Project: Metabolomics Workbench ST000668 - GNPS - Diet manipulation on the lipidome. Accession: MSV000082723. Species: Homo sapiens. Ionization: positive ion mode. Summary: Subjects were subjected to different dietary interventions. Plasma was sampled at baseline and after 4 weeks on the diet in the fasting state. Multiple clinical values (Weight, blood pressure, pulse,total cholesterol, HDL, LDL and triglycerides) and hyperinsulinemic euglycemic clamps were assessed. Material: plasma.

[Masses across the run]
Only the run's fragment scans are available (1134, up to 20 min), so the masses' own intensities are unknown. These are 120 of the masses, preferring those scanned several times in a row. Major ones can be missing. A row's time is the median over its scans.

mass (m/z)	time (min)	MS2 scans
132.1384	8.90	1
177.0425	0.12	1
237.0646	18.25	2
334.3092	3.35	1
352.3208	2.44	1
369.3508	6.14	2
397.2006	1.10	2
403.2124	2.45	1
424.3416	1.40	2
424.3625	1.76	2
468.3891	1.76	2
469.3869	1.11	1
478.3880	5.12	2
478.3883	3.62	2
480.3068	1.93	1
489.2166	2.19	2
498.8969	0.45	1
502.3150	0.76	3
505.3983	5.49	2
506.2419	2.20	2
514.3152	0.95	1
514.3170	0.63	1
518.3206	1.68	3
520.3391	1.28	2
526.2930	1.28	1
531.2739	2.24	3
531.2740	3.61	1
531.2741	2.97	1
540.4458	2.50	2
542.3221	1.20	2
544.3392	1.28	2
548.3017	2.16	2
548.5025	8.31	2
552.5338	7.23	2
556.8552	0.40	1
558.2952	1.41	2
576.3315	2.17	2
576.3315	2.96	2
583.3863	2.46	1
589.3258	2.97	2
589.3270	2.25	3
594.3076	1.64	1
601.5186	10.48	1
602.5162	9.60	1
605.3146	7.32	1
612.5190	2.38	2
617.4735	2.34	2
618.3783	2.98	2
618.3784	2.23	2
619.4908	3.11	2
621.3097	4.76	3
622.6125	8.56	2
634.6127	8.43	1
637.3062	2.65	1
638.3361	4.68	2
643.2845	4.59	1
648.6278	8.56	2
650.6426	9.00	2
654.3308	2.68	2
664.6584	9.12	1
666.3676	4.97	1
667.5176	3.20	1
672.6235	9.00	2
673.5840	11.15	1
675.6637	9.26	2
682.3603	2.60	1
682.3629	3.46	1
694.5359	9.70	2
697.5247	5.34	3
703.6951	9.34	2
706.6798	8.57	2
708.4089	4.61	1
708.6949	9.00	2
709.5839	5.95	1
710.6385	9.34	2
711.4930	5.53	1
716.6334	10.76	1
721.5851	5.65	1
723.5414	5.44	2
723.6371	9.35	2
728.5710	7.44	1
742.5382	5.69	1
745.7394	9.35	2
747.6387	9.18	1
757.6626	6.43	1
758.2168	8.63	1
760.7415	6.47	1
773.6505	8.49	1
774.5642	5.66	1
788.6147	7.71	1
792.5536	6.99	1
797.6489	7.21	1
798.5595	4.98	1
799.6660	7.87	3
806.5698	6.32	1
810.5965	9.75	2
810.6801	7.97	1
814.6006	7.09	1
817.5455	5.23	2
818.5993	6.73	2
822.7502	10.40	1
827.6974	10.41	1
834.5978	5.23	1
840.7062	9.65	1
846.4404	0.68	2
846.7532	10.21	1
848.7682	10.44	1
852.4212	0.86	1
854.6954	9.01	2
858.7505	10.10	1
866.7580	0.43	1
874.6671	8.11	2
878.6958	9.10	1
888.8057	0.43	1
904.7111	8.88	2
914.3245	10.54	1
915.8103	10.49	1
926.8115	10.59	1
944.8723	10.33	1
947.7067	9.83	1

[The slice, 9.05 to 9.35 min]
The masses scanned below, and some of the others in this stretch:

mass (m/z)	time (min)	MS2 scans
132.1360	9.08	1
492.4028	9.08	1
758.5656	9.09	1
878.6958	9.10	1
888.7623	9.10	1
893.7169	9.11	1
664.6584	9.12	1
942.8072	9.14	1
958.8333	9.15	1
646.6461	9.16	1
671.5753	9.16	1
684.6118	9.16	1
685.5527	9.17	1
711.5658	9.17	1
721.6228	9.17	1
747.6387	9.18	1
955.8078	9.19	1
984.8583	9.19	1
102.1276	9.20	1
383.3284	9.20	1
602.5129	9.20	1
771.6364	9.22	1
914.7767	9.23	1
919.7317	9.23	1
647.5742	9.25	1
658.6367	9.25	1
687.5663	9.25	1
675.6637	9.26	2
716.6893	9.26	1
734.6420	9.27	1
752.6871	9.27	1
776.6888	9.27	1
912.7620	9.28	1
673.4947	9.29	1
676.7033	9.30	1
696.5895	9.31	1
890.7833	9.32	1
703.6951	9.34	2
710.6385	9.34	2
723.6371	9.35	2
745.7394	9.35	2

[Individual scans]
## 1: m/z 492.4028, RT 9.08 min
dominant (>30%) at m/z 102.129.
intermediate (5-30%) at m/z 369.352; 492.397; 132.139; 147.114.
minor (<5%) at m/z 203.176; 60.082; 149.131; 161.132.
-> Tentative composition C30H54NO4+. This scan alone may not settle the call.

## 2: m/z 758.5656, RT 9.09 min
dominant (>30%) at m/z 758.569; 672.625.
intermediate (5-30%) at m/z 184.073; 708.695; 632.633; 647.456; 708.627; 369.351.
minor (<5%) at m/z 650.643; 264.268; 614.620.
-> Tentative composition C42H81NO8P+.

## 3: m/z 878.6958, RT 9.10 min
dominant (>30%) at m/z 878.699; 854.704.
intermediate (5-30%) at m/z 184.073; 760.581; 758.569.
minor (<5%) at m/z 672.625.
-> Tentative composition C52H97NO7P+. This scan alone may not settle the call.

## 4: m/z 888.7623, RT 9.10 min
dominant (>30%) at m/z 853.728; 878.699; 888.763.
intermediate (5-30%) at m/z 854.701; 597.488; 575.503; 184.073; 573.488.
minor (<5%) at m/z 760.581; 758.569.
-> Composition C55H102NO7+; not identified further. This scan alone may not settle the call.

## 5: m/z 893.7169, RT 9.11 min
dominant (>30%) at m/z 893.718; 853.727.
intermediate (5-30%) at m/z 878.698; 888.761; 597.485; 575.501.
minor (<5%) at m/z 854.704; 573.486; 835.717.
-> Tentative composition C57H97O7+. Another ion of the same compound would help confirm this. (p = 0.65).
Assigned peaks: 893.718 C57H97O7+ precursor; 878.698 C56H94O7+•; 835.717 C55H95O5+; 597.485 C39H65O4+; 575.501 C37H67O4+; 573.486 C37H65O4+

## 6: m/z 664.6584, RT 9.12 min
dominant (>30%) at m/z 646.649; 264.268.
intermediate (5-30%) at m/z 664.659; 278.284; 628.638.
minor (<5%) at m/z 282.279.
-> Cer 43:1;O2, C43H85NO3, [M+H]+; ceramide by its class-specific fragments. Sum composition; the individual chains are not resolved.
Assigned peaks: 664.659 C43H86NO3+ precursor; 646.649 C43H84NO2+; 628.638 C43H82NO+; 282.279 C18H36NO+; 278.284 C19H36N+; 264.268 C18H34N+

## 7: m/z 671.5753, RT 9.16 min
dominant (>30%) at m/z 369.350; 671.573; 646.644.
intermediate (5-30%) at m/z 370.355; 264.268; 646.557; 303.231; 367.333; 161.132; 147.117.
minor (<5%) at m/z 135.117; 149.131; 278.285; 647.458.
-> Likely the lipid CE 20:5 (C47H74O2, [M+H]+). (p = 0.71).
Assigned peaks: 671.573 C47H75O2+ precursor; 369.350 C27H45+; 367.333 C27H43+; 303.231 C20H31O2+; 161.132 C12H17+; 149.131 C11H17+; 147.117 C11H15+; 135.117 C10H15+

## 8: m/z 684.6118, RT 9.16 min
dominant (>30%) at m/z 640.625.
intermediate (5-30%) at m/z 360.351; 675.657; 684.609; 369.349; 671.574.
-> Composition C41H82NO6+; not identified further. (p = 0.94). Likely class: Glycerolipids. This scan alone may not settle the call.
Assigned peaks: 684.609 C41H82NO6+ precursor; 640.625 C40H82NO4+; 369.349 C27H45+

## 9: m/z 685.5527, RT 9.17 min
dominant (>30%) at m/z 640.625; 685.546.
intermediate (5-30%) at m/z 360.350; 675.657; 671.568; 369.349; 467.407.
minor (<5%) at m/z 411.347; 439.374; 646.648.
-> Tentative composition C45H74NaO3+. This scan alone may not settle the call. Much of the strong signal is not assigned to this ion.

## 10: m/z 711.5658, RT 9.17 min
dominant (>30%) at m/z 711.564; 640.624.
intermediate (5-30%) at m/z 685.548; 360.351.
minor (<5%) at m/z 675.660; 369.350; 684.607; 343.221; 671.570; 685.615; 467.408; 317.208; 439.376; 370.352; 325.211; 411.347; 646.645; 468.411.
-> Tentative composition C47H76NaO3+.

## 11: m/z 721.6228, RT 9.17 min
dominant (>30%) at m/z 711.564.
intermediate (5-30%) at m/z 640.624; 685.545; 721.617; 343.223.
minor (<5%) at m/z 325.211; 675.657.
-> Tentative composition C47H81N2O3+. Another ion of the same compound would help confirm this. Much of the strong signal is not assigned to this ion.

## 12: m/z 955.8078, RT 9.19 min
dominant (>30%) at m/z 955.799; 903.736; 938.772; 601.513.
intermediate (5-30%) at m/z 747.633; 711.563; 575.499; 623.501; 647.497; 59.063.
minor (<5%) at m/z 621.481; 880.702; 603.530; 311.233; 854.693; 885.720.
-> Tentative composition C59H107N2O7+. Another ion of the same compound would help confirm this.

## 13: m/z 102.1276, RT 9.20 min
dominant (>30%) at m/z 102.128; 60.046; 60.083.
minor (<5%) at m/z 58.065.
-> Tentative composition C6H16N+. Much of the strong signal is not assigned to this ion.

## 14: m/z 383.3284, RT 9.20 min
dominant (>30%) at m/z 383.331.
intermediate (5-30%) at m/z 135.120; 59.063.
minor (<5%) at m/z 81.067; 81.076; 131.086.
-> Tentative composition C27H43O+. This scan alone may not settle the call.

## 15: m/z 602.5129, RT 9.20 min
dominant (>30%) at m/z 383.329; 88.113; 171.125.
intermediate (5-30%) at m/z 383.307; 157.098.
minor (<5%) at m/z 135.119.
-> Tentative composition C38H68NO4+. (p = 0.65).
Assigned peaks: 383.329 C27H43O+

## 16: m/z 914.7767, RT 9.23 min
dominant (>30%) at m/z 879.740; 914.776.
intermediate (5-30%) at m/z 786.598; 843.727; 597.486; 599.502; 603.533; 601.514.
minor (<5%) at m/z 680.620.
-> Ion C57H104NO7+, likely [M+NH4]+ of C57H100O7; structure open. (p = 0.96). Likely class: Glycerolipids.
Assigned peaks: 914.776 C57H104NO7+ precursor; 879.740 C57H99O6+; 843.727 C53H97NO6+•; 603.533 C39H71O4+; 601.514 C39H69O4+; 599.502 C39H67O4+; 597.486 C39H65O4+

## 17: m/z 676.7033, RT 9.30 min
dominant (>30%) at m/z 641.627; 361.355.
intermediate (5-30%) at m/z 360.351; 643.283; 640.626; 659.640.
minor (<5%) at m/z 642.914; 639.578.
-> Likely inorganic or metal-containing ion. (p = 0.80)

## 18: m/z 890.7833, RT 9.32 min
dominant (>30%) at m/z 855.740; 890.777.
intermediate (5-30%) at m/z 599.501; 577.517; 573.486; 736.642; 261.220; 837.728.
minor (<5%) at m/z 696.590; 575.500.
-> Ion C55H104NO7+, likely [M+NH4]+ of C55H100O7; structure open. (p = 0.98). Likely class: Glycerolipids.
Assigned peaks: 890.777 C55H104NO7+ precursor; 855.740 C55H99O6+; 837.728 C55H97O5+; 736.642 C45H86NO6+; 577.517 C37H69O4+; 573.486 C37H65O4+; 261.220 C18H29O+

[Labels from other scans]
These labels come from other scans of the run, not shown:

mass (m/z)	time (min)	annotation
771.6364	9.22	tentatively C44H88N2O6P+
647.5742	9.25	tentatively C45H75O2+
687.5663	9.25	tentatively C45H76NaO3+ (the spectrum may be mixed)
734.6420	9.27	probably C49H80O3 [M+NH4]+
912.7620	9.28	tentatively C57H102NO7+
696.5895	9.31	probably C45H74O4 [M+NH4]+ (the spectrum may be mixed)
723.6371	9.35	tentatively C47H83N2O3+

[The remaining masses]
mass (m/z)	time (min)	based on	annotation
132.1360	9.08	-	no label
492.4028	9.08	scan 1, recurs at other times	tentatively C30H54NO4+ (perhaps background, or a peak's tail)
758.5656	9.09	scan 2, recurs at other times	tentatively C42H81NO8P+ (perhaps background, or a peak's tail)
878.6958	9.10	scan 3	tentatively C52H97NO7P+
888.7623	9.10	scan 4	probably C55H102NO7+
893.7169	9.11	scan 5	tentatively C57H97O7+
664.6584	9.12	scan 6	Cer 43:1;O2, C43H85NO3 [M+H]+
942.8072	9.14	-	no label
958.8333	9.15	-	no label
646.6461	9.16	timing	probably [M+H-H2O]+ of the molecule that gives 664.6584 (Cer 43:1;O2)
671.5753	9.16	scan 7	likely CE 20:5, C47H74O2 [M+H]+
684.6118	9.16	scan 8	probably C41H82NO6+
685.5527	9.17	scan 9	tentatively C45H74NaO3+ (the spectrum may be mixed)
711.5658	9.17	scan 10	tentatively C47H76NaO3+
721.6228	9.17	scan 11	tentatively C47H81N2O3+ (the spectrum may be mixed)
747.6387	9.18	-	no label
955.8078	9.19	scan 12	tentatively C59H107N2O7+
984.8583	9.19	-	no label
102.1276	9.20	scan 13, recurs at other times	tentatively C6H16N+ (the spectrum may be mixed) (perhaps background, or a peak's tail)
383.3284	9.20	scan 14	tentatively C27H43O+
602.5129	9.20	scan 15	tentatively C38H68NO4+
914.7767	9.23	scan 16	probably C57H100O7 [M+NH4]+
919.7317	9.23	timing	probably [M+Na]+ of the molecule that gives 914.7767 (C57H100O7)
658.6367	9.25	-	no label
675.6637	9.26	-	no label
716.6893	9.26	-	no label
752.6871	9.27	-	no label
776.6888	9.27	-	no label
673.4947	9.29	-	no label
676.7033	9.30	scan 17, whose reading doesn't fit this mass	no label
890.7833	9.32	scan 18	probably C55H100O7 [M+NH4]+
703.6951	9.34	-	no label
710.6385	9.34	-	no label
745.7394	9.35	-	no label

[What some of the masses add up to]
- At 9.12 min, 2 masses probably come from one molecule, Cer 43:1;O2 (C43H85NO3): 664.6584 [M+H]+ and 646.6461 [M+H-H2O]+.
- At 9.23 min, 2 masses probably come from one molecule, C57H100O7: 914.7767 [M+NH4]+ and 919.7317 [M+Na]+.